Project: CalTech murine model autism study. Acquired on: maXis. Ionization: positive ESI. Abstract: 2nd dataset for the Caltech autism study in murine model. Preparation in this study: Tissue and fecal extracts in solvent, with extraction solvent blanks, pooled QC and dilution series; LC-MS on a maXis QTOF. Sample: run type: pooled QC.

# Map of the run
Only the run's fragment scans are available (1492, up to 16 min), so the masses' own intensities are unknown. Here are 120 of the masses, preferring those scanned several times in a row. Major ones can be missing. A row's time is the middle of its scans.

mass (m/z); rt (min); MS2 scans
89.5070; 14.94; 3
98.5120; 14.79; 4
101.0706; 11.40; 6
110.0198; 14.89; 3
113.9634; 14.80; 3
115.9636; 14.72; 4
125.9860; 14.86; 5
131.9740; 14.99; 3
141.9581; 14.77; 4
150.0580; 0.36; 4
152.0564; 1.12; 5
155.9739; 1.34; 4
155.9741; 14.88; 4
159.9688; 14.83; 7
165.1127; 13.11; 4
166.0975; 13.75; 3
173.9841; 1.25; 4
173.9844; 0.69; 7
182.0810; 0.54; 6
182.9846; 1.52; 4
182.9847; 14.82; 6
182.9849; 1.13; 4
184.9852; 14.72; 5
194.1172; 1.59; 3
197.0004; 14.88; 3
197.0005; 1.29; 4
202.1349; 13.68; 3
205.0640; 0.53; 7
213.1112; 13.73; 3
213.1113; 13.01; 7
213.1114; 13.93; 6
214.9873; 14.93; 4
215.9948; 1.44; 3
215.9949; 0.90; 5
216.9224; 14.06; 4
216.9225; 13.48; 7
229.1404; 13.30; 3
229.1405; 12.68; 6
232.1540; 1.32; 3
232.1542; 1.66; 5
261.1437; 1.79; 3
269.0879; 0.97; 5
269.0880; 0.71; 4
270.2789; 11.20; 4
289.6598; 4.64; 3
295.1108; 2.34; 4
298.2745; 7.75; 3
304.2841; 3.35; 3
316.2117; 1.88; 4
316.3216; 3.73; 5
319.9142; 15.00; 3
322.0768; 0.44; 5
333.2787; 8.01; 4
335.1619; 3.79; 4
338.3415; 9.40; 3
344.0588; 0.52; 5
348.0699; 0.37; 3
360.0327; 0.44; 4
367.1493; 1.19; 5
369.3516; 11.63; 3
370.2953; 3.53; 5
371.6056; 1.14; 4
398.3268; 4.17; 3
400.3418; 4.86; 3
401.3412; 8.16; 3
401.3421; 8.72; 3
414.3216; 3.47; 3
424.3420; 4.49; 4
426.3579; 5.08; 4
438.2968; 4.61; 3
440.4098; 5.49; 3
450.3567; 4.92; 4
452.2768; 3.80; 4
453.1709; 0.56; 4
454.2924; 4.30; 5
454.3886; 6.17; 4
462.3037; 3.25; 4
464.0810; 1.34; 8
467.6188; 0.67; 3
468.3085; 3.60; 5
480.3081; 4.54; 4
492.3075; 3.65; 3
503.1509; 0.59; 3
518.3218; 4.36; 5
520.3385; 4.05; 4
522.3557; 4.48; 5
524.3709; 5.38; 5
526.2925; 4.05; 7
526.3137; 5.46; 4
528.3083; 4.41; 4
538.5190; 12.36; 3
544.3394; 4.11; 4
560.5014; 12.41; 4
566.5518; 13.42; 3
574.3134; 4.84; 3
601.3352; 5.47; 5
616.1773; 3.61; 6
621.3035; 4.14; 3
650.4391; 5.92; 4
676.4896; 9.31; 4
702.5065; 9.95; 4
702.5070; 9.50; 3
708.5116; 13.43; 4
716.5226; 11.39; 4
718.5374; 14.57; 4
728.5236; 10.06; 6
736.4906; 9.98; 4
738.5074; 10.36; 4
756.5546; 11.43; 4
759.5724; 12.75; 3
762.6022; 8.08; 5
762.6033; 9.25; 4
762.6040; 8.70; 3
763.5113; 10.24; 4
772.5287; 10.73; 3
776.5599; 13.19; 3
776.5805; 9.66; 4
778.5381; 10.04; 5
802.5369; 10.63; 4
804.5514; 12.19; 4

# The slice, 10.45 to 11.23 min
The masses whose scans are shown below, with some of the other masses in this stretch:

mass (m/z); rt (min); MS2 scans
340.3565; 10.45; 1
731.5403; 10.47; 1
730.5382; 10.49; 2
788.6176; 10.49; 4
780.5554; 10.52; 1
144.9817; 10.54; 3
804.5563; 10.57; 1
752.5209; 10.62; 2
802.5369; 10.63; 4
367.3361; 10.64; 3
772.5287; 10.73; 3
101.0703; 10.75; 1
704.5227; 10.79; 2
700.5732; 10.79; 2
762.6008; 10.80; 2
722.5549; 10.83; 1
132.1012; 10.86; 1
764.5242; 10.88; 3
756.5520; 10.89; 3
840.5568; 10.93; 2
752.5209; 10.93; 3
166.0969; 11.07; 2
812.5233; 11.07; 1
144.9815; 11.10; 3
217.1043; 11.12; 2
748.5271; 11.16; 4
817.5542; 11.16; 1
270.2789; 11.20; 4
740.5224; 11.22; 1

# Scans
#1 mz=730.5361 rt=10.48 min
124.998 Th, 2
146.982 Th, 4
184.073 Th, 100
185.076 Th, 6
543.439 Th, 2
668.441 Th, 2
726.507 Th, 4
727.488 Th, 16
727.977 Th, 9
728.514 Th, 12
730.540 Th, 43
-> Likely formula C40H76NO8P ([M+H]+, ion C40H77NO8P+). Estimated probability 0.82. Class: Glycerophospholipids. A better scan would help confirm this.
Peak formulas, by exact mass: 184.073 C5H15NO4P+; 730.540 precursor

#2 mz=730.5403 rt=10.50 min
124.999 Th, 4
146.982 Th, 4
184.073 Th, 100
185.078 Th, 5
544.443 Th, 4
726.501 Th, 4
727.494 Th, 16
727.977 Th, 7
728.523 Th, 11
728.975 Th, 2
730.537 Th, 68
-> Likely formula C40H76NO8P ([M+H]+, ion C40H77NO8P+). Estimated probability 0.82. Class: Glycerophospholipids. A better scan would help confirm this.
Peak formulas, by exact mass: 184.073 C5H15NO4P+; 730.537 precursor

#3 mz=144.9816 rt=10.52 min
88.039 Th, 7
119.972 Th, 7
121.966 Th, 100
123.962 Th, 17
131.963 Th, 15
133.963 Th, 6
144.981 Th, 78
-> Likely inorganic or metal-containing ion. Estimated probability 0.80.

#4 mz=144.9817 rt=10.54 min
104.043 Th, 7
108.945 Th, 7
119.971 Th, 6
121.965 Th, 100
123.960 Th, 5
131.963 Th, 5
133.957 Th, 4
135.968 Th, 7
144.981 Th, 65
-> Likely inorganic or metal-containing ion. Estimated probability 0.80.

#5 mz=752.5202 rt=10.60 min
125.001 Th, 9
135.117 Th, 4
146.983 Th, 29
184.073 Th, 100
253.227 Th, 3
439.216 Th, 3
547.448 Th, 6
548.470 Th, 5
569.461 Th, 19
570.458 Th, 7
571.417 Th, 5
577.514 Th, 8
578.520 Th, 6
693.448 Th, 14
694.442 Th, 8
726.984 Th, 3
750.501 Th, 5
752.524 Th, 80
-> Tentative composition C42H75NO8P+. Estimated probability 0.50.
Peak formulas, by exact mass: 146.983 C4H4O4P+; 184.073 C5H15NO4P+; 547.448 C31H64O5P+; 693.448 C39H66O8P+ loss of C3H9N; 694.442 C38H65NO8P+ loss of C4H10; 752.524 precursor

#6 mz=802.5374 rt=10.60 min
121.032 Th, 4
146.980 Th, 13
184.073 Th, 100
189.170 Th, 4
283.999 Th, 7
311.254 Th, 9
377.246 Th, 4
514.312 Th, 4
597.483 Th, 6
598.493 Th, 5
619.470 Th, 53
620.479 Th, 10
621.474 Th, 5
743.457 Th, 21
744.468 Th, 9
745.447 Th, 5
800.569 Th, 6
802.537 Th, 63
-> Probably PC 38:8, C46H76NO8P, as [M+H]+. Estimated probability 0.74.
Peak formulas, by exact mass: 184.073 C5H15NO4P+; 597.483 C32H70O7P+; 598.493 C35H69NO4P+; 802.537 precursor

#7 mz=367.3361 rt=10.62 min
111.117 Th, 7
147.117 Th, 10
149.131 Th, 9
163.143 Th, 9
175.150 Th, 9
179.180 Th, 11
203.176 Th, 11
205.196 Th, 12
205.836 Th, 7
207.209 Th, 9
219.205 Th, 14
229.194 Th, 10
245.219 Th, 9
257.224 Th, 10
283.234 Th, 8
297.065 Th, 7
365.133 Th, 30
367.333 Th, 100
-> Tentative composition C27H43+. A better scan would help confirm this.

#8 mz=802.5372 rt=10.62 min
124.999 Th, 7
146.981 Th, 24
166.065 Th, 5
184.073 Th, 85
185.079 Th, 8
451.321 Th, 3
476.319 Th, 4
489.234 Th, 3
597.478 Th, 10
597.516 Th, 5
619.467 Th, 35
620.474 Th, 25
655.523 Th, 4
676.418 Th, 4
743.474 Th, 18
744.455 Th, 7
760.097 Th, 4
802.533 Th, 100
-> Likely formula C46H76NO8P ([M+H]+, ion C46H77NO8P+). Estimated probability 0.88. Class: Glycerophospholipids.
Peak formulas, by exact mass: 124.999 C2H6O4P+; 166.065 C12H8N+; 184.073 C5H15NO4P+; 619.467 C34H68O7P+; 744.455 C42H67NO8P+ loss of C4H10; 802.533 precursor

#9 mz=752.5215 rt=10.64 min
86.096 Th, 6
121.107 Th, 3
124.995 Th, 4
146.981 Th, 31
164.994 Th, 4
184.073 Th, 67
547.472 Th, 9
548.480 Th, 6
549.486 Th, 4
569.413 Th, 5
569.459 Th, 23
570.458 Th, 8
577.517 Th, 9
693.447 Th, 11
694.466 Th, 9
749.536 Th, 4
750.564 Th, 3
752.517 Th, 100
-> Tentative composition C42H75NO8P+. Estimated probability 0.50.
Peak formulas, by exact mass: 86.096 C5H12N+; 164.994 C4H6O5P+; 184.073 C5H15NO4P+; 547.472 C35H63O4+; 549.486 C35H65O4+; 577.517 C37H69O4+; 693.447 C39H66O8P+ loss of C3H9N; 752.517 precursor

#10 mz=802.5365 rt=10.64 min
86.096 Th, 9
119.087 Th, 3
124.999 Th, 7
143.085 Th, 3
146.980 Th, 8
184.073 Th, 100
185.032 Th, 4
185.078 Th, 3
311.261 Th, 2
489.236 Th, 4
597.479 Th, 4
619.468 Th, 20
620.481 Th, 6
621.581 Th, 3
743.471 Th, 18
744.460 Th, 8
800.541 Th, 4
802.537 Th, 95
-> Tentative composition C44H78NNaO8P+. Estimated probability 0.87. Class: Glycerophospholipids.
Peak formulas, by exact mass: 86.096 C5H12N+; 744.460 C40H68NNaO8P+ loss of C4H10; 802.537 precursor

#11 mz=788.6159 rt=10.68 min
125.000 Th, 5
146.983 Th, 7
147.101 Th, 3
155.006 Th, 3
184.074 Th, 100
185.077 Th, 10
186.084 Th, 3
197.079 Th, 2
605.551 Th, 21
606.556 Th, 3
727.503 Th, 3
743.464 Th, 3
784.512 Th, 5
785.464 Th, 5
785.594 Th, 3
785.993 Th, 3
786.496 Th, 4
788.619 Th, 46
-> Likely formula C44H86NO8P ([M+H]+, ion C44H87NO8P+). Estimated probability 0.90. Class: Glycerophospholipids.
Peak formulas, by exact mass: 125.000 C2H6O4P+; 146.983 C4H4O4P+; 184.074 C5H15NO4P+; 605.551 C39H73O4+

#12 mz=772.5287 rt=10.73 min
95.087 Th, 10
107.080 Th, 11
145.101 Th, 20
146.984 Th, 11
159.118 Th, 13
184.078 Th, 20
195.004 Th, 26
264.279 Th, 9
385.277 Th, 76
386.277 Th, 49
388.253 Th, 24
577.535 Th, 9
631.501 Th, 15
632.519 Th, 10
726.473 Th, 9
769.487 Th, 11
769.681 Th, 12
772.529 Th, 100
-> The ion is C45H75NO7P+.

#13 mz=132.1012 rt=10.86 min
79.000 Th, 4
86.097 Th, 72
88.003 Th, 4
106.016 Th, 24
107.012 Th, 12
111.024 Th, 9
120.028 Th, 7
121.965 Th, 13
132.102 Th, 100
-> Tentative composition C6H14NO2+.

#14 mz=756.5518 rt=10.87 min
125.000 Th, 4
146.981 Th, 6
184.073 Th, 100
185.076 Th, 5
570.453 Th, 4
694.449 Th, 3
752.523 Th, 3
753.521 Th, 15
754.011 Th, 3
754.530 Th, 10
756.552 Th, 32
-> [M+H]+ of PC 34:3, C42H78NO8P. A better scan would help confirm this. Estimated probability 0.93.
Peak formulas, by exact mass: 125.000 C2H6O4P+; 184.073 C5H15NO4P+; 756.552 precursor

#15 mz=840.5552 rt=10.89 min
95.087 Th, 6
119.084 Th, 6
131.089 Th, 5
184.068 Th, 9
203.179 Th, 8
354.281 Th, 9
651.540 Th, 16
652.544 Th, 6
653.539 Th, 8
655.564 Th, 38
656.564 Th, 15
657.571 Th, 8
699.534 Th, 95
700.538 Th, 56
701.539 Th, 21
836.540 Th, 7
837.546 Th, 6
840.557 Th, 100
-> Tentative composition C49H79NO8P+. A better scan would help confirm this. Estimated probability 0.71.
Peak formulas, by exact mass: 119.084 C9H11+; 203.179 C15H23+; 655.564 C43H75O4+; 699.534 C47H71O4+; 840.557 precursor

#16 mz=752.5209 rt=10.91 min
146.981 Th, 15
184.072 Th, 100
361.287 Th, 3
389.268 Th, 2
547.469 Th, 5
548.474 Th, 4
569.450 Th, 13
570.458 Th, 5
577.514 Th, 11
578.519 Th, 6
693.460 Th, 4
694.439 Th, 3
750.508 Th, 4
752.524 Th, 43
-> Tentatively the lipid PC 34:5 (C42H74NO8P, [M+H]+). Estimated probability 0.57.
Peak formulas, by exact mass: 184.072 C5H15NO4P+; 547.469 C35H63O4+; 752.524 precursor

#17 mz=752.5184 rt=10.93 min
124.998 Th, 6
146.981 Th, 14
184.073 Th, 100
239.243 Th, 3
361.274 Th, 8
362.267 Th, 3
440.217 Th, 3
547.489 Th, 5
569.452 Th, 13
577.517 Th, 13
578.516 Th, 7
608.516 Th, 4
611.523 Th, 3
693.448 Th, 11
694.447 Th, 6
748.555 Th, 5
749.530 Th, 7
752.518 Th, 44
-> Tentative composition C40H76NNaO8P+. Estimated probability 0.84. Class: Glycerophospholipids. A better scan would help confirm this.
Peak formulas, by exact mass: 146.981 C2H5NaO4P+; 361.274 C23H37O3+; 693.448 C37H67NaO8P+ loss of C3H9N; 752.518 precursor

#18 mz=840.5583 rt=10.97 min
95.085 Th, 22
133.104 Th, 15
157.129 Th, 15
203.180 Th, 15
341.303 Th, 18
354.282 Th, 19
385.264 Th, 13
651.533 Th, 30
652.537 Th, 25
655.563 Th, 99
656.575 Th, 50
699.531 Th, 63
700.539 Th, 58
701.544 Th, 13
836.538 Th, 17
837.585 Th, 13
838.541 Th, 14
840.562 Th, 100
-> Fragments with one fitting formula: 95.085 C7H11+.

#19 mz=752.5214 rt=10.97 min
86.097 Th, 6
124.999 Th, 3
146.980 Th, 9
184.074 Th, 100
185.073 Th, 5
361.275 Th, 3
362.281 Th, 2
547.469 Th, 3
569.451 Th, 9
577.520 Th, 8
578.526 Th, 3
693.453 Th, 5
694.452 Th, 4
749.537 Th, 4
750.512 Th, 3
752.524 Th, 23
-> Tentative composition C40H76NNaO8P+. A better scan would help confirm this. Estimated probability 0.79.
Peak formulas, by exact mass: 86.097 C5H12N+; 577.520 C37H69O4+; 752.524 precursor

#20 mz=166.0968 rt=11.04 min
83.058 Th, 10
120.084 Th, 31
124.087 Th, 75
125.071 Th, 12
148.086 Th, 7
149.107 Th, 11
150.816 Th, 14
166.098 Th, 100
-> Likely formula C8H11N3O ([M+H]+, ion C8H12N3O+). A better scan would help confirm this. Estimated probability 0.86.
Chance of each structure for C8H11N3O [M+H]+: N-(2,5-dimethylpyrimidin-4-yl)acetamide, CC(=O)Nc1nc(C)ncc1C (in silico) (0.07); N-(4,6-dimethylpyrimidin-2-yl)acetamide, CC(=O)Nc1nc(C)cc(C)n1 (0.03); none of these (0.90)
Peak formulas, by exact mass: 124.087 C6H10N3+ loss of C2H2O; 125.071 C6H9N2O+ loss of C2H3N; 148.086 C8H10N3+ loss of H2O; 166.098 precursor

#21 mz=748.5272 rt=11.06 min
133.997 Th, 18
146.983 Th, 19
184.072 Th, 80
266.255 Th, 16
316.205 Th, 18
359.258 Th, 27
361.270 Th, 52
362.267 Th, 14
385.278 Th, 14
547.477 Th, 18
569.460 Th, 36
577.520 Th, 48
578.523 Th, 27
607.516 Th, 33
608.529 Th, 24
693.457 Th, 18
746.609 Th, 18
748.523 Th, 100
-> Tentative composition C43H75NO7P+.

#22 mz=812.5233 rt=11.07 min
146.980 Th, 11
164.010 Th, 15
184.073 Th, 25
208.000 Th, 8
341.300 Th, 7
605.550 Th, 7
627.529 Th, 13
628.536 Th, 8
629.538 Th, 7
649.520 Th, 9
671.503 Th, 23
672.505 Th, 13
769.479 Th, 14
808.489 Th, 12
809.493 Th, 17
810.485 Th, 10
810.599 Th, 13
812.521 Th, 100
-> Tentative composition C45H76NNaO8P+. Estimated probability 0.83. Class: Glycerophospholipids.
Peak formulas, by exact mass: 627.529 C39H72NaO4+; 649.520 C43H69O4+; 769.479 C43H71NaO8P+ loss of C2H5N; 812.521 precursor

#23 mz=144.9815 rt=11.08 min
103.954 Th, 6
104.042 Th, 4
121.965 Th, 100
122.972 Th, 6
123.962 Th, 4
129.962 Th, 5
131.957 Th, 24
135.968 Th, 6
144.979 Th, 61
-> Likely inorganic or metal-containing ion. Estimated probability 0.80.

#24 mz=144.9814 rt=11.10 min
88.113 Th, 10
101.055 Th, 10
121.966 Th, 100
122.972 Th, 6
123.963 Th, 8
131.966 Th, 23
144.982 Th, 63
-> Likely inorganic or metal-containing ion. Estimated probability 0.80.

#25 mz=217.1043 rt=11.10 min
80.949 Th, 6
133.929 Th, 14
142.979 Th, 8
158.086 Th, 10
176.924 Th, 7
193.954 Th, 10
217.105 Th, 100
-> Likely inorganic or metal-containing ion. A better scan would help confirm this. Estimated probability 0.77.

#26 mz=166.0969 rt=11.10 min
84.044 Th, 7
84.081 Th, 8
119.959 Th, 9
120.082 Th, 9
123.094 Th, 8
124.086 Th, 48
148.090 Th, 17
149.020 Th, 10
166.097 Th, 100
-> Likely formula C8H11N3O ([M+H]+, ion C8H12N3O+). Estimated probability 0.82.
Peak formulas, by exact mass: 84.044 C4H6NO+ loss of C4H6N2; 84.081 C5H10N+ loss of C3H2N2O; 124.086 C6H10N3+ loss of C2H2O; 166.097 precursor

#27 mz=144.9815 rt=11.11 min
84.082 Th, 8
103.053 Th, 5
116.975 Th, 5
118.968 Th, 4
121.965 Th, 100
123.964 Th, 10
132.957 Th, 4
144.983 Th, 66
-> Likely inorganic or metal-containing ion. Estimated probability 0.80.

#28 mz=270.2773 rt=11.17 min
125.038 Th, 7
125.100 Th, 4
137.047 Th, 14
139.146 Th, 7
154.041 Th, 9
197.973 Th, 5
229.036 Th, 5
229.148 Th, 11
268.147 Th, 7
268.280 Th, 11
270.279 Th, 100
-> Tentative composition C17H36NO+. A better scan would help confirm this.

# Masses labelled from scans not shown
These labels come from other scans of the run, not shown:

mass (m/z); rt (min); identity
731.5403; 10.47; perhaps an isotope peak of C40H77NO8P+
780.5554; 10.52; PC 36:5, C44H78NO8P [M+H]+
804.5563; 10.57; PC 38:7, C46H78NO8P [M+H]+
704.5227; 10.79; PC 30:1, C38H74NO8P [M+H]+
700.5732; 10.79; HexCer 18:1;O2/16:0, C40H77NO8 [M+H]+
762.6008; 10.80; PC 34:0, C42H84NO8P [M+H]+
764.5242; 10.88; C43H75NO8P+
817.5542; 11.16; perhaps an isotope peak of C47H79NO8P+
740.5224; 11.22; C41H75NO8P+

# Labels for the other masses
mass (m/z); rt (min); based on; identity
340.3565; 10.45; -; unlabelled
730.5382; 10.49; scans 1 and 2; probably C40H76NO8P [M+H]+
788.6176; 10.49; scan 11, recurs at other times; probably C44H86NO8P [M+H]+ (perhaps background, or a peak's tail)
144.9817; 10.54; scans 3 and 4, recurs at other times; probably an inorganic or metal-containing ion (perhaps background, or a peak's tail)
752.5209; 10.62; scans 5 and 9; tentatively C42H75NO8P+
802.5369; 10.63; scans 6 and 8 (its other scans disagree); likely PC 38:8, C46H76NO8P [M+H]+
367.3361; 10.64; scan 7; tentatively C27H43+
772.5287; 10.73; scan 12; probably C45H75NO7P+
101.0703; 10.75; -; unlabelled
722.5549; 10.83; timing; probably [M+Na]+ of the molecule that gives 700.5732 (HexCer 18:1;O2/16:0)
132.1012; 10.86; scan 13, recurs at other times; tentatively C6H14NO2+ (perhaps background, or a peak's tail)
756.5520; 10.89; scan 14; likely PC 34:3, C42H78NO8P [M+H]+
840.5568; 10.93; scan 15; tentatively C49H79NO8P+
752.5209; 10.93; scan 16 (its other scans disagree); tentatively PC 34:5, C42H74NO8P [M+H]+
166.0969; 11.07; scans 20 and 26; probably C8H11N3O [M+H]+
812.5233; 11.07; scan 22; tentatively C45H76NNaO8P+
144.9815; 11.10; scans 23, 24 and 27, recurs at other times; probably an inorganic or metal-containing ion (perhaps background, or a peak's tail)
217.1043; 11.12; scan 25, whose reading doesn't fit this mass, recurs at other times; unlabelled (perhaps background, or a peak's tail)
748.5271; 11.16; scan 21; tentatively C43H75NO7P+
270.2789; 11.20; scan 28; tentatively C17H36NO+

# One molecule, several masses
- At 10.79 min, 2 masses probably come from one molecule, HexCer 18:1;O2/16:0 (C40H77NO8): 700.5732 [M+H]+ and 722.5549 [M+Na]+.